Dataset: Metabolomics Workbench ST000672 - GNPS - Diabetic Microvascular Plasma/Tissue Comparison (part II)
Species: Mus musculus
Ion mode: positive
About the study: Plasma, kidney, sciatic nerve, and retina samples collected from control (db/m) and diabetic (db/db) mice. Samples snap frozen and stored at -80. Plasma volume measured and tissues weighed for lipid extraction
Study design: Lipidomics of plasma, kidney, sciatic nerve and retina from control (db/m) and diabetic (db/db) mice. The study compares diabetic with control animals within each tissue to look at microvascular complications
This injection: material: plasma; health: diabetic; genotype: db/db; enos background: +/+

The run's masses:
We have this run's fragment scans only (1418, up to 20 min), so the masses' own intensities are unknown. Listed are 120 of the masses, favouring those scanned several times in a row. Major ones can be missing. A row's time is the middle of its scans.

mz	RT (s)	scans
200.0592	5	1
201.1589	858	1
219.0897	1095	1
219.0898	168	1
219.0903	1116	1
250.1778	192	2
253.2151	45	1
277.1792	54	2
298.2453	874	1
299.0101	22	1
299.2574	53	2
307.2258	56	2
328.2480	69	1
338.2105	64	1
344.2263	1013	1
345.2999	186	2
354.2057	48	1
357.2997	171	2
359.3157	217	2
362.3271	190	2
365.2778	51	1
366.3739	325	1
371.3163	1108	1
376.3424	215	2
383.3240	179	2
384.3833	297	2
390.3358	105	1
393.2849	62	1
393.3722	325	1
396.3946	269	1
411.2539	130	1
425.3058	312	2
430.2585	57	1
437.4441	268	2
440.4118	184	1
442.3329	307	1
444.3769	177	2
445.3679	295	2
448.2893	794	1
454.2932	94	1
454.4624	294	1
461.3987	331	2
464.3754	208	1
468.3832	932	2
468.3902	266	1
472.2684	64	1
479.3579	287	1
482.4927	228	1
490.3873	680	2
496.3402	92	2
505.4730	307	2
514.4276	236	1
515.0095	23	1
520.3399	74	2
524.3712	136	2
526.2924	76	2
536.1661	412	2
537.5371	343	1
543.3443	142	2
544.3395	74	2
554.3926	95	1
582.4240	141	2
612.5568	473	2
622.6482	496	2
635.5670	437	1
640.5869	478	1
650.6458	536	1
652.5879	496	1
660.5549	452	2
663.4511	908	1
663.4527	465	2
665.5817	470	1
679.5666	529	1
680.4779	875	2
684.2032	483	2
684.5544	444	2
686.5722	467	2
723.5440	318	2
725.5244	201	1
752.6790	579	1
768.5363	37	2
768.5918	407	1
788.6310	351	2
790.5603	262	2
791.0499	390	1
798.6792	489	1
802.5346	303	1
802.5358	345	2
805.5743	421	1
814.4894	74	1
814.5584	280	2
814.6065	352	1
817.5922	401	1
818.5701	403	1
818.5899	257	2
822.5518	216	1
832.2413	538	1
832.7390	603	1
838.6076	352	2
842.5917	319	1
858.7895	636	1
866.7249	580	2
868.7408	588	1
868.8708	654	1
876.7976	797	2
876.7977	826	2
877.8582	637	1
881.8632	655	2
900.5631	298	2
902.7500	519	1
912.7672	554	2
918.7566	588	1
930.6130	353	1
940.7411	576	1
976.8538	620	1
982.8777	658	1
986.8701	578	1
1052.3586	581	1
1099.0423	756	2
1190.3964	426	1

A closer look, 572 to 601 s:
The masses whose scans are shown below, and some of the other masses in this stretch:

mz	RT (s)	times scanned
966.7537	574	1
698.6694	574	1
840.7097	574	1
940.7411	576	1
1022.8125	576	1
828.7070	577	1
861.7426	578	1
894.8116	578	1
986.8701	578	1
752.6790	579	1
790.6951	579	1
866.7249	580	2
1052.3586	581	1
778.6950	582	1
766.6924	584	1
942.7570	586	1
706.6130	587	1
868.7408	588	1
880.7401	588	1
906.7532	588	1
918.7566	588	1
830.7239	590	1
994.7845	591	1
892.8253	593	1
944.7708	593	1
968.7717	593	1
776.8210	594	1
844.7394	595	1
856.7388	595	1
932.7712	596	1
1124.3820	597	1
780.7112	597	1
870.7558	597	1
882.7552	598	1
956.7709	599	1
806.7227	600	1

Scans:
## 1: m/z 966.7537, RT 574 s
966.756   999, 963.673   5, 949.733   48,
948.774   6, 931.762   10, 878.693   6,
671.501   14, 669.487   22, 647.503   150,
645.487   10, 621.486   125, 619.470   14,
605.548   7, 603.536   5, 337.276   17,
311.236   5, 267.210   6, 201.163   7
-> triacylglycerol; TG 60:13; C63H96O6; [M+NH4]+.
Peak formulas, by exact mass: 201.163: C15H21+ | 337.276: C21H37O3+ | 621.486: C41H65O4+ | 645.487: C43H65O4+ | 647.503: C43H67O4+ | 669.487: C45H65O4+ | 949.733: C63H97O6+ loss of NH3 | 966.756: precursor

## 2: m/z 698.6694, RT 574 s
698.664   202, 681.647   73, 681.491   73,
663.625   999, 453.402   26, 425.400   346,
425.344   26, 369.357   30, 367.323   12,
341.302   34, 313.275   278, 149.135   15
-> Lipid: DG 16:0_24:0 (C43H84O5, [M+NH4]+).
Peak formulas, by exact mass: 313.275: C19H37O3+ | 425.400: C27H53O3+ | 698.664: precursor

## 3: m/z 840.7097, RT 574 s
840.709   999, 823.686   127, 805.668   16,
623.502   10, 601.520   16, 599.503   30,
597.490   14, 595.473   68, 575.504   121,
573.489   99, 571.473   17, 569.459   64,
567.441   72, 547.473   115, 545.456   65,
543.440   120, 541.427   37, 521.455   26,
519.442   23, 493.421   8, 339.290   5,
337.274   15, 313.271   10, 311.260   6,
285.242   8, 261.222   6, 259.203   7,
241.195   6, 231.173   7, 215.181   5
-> triacylglycerol; TG 50:6; C53H90O6; [M+NH4]+.
Peak formulas, by exact mass: 215.181: C16H23+ | 241.195: C18H25+ | 261.222: C18H29O+ | 285.242: C17H33O3+ | 311.260: C19H35O3+ | 337.274: C21H37O3+ | 339.290: C21H39O3+ | 519.442: C33H59O4+ | 521.455: C33H61O4+ | 541.427: C35H57O4+ | 543.440: C35H59O4+ | 545.456: C35H61O4+ | 547.473: C35H63O4+ | 567.441: C37H59O4+ | 569.459: C37H61O4+ | 571.473: C37H63O4+ | 573.489: C37H65O4+ | 575.504: C37H67O4+ | 595.473: C39H63O4+ | 597.490: C39H65O4+ | 599.503: C39H67O4+ | 601.520: C39H69O4+ | 623.502: C41H67O4+ | 805.668: C53H89O5+ loss of H2O + NH3 | 823.686: C53H91O6+ loss of NH3 | 840.709: precursor

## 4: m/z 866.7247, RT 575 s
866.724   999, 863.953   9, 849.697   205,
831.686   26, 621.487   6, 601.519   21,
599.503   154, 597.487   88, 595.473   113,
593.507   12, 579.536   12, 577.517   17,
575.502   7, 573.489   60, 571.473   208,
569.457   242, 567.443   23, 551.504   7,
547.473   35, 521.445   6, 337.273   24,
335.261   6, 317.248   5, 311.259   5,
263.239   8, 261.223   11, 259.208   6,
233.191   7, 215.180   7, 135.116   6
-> [M+NH4]+ of TG 52:7, C55H92O6 (rule-based lipid annotation).
Peak formulas, by exact mass: 261.223: C18H29O+ | 337.273: C21H37O3+ | 547.473: C35H63O4+ | 567.443: C37H59O4+ | 569.457: C37H61O4+ | 571.473: C37H63O4+ | 573.489: C37H65O4+ | 577.517: C37H69O4+ | 579.536: C37H71O4+ | 595.473: C39H63O4+ | 597.487: C39H65O4+ | 599.503: C39H67O4+ | 601.519: C39H69O4+ | 831.686: C55H91O5+ loss of H2O + NH3 | 849.697: C55H93O6+ loss of NH3 | 866.724: precursor

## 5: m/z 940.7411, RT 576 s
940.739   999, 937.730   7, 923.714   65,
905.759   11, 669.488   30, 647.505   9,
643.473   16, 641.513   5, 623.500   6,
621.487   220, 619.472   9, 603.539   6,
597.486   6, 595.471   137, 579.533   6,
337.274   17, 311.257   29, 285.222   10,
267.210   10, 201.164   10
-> Level 3: TG 58:12 | C61H94O6 | [M+NH4]+. Sum composition; the individual chains are not resolved.
Peak formulas, by exact mass: 201.164: C15H21+ | 285.222: C20H29O+ | 337.274: C21H37O3+ | 595.471: C39H63O4+ | 619.472: C41H63O4+ | 621.487: C41H65O4+ | 643.473: C43H63O4+ | 647.505: C43H67O4+ | 669.488: C45H65O4+ | 923.714: C61H95O6+ loss of NH3 | 940.739: precursor

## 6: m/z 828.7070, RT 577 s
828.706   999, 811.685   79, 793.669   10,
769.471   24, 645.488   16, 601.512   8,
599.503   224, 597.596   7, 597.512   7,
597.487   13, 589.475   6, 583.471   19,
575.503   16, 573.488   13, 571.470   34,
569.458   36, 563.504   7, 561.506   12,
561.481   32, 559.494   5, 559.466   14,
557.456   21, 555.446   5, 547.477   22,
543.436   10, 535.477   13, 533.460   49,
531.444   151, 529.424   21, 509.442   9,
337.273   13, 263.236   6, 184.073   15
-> Level 3: TG 49:5 | C52H90O6 | [M+NH4]+.
Peak formulas, by exact mass: 337.273: C21H37O3+ | 529.424: C34H57O4+ | 531.444: C34H59O4+ | 533.460: C34H61O4+ | 547.477: C35H63O4+ | 557.456: C36H61O4+ | 569.458: C37H61O4+ | 571.470: C37H63O4+ | 573.488: C37H65O4+ | 575.503: C37H67O4+ | 583.471: C38H63O4+ | 597.487: C39H65O4+ | 599.503: C39H67O4+ | 793.669: C52H89O5+ loss of H2O + NH3 | 811.685: C52H91O6+ loss of NH3 | 828.706: precursor

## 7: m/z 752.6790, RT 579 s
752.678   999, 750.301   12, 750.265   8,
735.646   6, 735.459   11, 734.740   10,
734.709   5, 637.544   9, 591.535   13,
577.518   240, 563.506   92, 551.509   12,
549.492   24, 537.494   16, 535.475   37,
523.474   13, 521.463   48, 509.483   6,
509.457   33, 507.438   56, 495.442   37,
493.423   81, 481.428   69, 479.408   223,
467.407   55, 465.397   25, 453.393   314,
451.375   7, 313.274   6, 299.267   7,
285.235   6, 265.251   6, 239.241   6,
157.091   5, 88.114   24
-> [M+NH4]+ of TG 43:1, C46H86O6 (rule-based lipid annotation).
Peak formulas, by exact mass: 453.393: C28H53O4+ | 465.397: C29H53O4+ | 481.428: C30H57O4+ | 495.442: C31H59O4+ | 509.457: C32H61O4+ | 523.474: C33H63O4+ | 535.475: C34H63O4+ | 549.492: C35H65O4+ | 563.506: C36H67O4+ | 577.518: C37H69O4+ | 591.535: C38H71O4+ | 752.678: precursor

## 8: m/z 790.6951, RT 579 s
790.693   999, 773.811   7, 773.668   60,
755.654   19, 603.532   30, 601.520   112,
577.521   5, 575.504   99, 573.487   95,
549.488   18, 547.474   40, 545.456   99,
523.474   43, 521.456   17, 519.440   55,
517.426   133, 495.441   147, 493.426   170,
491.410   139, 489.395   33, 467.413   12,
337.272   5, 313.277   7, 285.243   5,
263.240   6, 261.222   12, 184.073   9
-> Lipid: TG 46:3 (C49H88O6, [M+NH4]+).
Peak formulas, by exact mass: 261.222: C18H29O+ | 467.413: C29H55O4+ | 489.395: C31H53O4+ | 491.410: C31H55O4+ | 493.426: C31H57O4+ | 495.441: C31H59O4+ | 517.426: C33H57O4+ | 519.440: C33H59O4+ | 521.456: C33H61O4+ | 523.474: C33H63O4+ | 545.456: C35H61O4+ | 547.474: C35H63O4+ | 549.488: C35H65O4+ | 573.487: C37H65O4+ | 575.504: C37H67O4+ | 601.520: C39H69O4+ | 755.654: C49H87O5+ loss of H2O + NH3 | 773.668: C49H89O6+ loss of NH3 | 790.693: precursor

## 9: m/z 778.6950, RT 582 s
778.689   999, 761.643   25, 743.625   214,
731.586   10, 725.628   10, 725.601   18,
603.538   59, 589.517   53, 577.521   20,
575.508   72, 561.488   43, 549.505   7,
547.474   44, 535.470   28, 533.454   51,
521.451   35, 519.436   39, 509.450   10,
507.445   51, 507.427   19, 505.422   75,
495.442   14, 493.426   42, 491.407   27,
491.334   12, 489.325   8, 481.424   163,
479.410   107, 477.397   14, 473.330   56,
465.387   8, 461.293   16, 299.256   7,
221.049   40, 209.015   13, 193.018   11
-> Level 3: TG 45:2 | C48H88O6 | [M+NH4]+. Sum composition; the individual chains are not resolved.
Peak formulas, by exact mass: 477.397: C30H53O4+ | 479.410: C30H55O4+ | 481.424: C30H57O4+ | 493.426: C31H57O4+ | 495.442: C31H59O4+ | 507.445: C32H59O4+ | 547.474: C35H63O4+ | 561.488: C36H65O4+ | 575.508: C37H67O4+ | 577.521: C37H69O4+ | 603.538: C39H71O4+ | 778.689: precursor

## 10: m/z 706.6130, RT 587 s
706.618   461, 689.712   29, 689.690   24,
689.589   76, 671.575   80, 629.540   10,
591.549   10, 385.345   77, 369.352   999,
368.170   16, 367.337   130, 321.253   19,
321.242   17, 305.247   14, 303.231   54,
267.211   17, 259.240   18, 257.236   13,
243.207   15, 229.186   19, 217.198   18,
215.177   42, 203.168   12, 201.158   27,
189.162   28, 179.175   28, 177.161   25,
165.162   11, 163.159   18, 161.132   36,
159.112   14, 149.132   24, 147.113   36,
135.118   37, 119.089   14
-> [M+NH4]+ of CE 20:4;O, C47H76O3.
Peak formulas, by exact mass: 367.337: C27H43+ | 369.352: C27H45+ | 385.345: C27H45O+ | 671.575: C47H75O2+ loss of H2O + NH3 | 689.589: C47H77O3+ loss of NH3 | 706.618: precursor

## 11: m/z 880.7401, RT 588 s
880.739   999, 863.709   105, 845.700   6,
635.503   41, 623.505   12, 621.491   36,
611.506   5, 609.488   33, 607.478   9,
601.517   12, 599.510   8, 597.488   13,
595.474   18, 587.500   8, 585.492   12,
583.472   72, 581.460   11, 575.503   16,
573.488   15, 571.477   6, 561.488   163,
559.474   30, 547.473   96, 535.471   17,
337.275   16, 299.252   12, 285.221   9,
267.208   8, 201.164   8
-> Lipid: TG 53:7 (C56H94O6, [M+NH4]+).
Peak formulas, by exact mass: 201.164: C15H21+ | 285.221: C20H29O+ | 337.275: C21H37O3+ | 535.471: C34H63O4+ | 547.473: C35H63O4+ | 559.474: C36H63O4+ | 561.488: C36H65O4+ | 573.488: C37H65O4+ | 575.503: C37H67O4+ | 581.460: C38H61O4+ | 583.472: C38H63O4+ | 585.492: C38H65O4+ | 595.474: C39H63O4+ | 597.488: C39H65O4+ | 601.517: C39H69O4+ | 609.488: C40H65O4+ | 621.491: C41H65O4+ | 623.505: C41H67O4+ | 635.503: C42H67O4+ | 880.739: precursor

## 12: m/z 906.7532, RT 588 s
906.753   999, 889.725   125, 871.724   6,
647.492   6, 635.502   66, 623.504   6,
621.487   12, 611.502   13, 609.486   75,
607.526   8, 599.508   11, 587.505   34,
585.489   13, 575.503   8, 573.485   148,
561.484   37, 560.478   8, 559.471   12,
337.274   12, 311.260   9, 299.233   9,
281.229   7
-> triacylglycerol; TG 55:8; C58H96O6; [M+NH4]+. Sum composition; the individual chains are not resolved.
Peak formulas, by exact mass: 311.260: C19H35O3+ | 337.274: C21H37O3+ | 559.471: C36H63O4+ | 575.503: C37H67O4+ | 585.489: C38H65O4+ | 587.505: C38H67O4+ | 609.486: C40H65O4+ | 611.502: C40H67O4+ | 621.487: C41H65O4+ | 635.502: C42H67O4+ | 871.724: C58H95O5+ loss of H2O + NH3 | 889.725: C58H97O6+ loss of NH3 | 906.753: precursor

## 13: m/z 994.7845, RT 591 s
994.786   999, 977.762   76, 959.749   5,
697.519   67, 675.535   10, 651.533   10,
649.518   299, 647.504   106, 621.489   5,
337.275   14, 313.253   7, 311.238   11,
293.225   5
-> triacylglycerol; TG 62:13; C65H100O6; [M+NH4]+.
Peak formulas, by exact mass: 337.275: C21H37O3+ | 647.504: C43H67O4+ | 649.518: C43H69O4+ | 697.519: C47H69O4+ | 977.762: C65H101O6+ loss of NH3 | 994.786: precursor

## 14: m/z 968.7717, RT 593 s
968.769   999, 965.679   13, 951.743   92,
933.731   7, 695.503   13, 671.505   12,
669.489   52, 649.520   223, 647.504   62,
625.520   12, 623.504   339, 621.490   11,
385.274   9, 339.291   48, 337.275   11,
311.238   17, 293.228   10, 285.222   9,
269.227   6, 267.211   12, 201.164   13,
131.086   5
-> C63H102NO6+; most likely C63H98O6 as [M+NH4]+. No structure assigned. Likely class: Glycerolipids.
Peak formulas, by exact mass: 311.238: C22H31O+ | 339.291: C21H39O3+ | 623.504: C41H67O4+ | 647.504: C43H67O4+ | 649.520: C43H69O4+ | 669.489: C45H65O4+ | 951.743: C63H99O6+ loss of NH3 | 968.769: precursor

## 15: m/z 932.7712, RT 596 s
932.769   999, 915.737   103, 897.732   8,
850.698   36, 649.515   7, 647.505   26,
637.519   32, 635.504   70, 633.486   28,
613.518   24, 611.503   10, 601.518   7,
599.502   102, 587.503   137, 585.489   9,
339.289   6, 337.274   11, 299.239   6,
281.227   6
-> The ion is C60H102NO6+. Likely class: Glycerolipids.
Peak formulas, by exact mass: 281.227: C21H29+ | 299.239: C21H31O+ | 337.274: C21H37O3+ | 339.289: C21H39O3+ | 585.489: C38H65O4+ | 587.503: C38H67O4+ | 599.502: C39H67O4+ | 601.518: C39H69O4+ | 611.503: C40H67O4+ | 613.518: C40H69O4+ | 633.486: C42H65O4+ | 635.504: C42H67O4+ | 637.519: C42H69O4+ | 647.505: C43H67O4+ | 850.698: C54H92NO6+ loss of C6H10 | 897.732: C60H97O5+ loss of H2O + NH3 | 932.769: precursor

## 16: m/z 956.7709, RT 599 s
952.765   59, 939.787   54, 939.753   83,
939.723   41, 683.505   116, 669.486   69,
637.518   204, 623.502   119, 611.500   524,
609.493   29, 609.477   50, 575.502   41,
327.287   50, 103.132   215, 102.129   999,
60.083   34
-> The ion is C62H102NO6+. Likely class: Glycerolipids.
Peak formulas, by exact mass: 575.502: C37H67O4+ | 623.502: C41H67O4+ | 637.518: C42H69O4+ | 669.486: C45H65O4+ | 683.505: C46H67O4+

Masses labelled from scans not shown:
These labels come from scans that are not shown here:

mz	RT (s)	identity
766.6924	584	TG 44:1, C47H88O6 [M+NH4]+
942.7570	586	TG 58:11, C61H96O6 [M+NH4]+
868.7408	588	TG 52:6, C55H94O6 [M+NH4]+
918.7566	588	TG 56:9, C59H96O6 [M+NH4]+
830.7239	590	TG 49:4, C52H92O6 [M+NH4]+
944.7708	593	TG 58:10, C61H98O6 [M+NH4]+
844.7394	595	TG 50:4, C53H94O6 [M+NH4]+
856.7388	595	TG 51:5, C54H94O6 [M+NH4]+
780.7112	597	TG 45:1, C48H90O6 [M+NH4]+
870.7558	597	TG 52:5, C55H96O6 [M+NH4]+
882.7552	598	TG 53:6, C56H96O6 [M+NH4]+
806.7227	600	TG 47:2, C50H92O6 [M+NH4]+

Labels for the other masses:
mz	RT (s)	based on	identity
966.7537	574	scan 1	TG 60:13, C63H96O6 [M+NH4]+
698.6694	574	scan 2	DG 16:0_24:0, C43H84O5 [M+NH4]+
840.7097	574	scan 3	TG 50:6, C53H90O6 [M+NH4]+
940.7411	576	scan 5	TG 58:12, C61H94O6 [M+NH4]+
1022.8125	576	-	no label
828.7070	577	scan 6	TG 49:5, C52H90O6 [M+NH4]+
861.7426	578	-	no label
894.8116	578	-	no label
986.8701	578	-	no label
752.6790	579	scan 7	TG 43:1, C46H86O6 [M+NH4]+
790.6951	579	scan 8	TG 46:3, C49H88O6 [M+NH4]+
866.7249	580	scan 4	TG 52:7, C55H92O6 [M+NH4]+
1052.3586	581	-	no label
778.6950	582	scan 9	TG 45:2, C48H88O6 [M+NH4]+
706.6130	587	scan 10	CE 20:4;O, C47H76O3 [M+NH4]+
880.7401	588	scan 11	TG 53:7, C56H94O6 [M+NH4]+
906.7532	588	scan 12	TG 55:8, C58H96O6 [M+NH4]+
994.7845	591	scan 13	TG 62:13, C65H100O6 [M+NH4]+
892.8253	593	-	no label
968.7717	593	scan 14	probably C63H98O6 [M+NH4]+
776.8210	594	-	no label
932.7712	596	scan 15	C60H102NO6+
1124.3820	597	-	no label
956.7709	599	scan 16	C62H102NO6+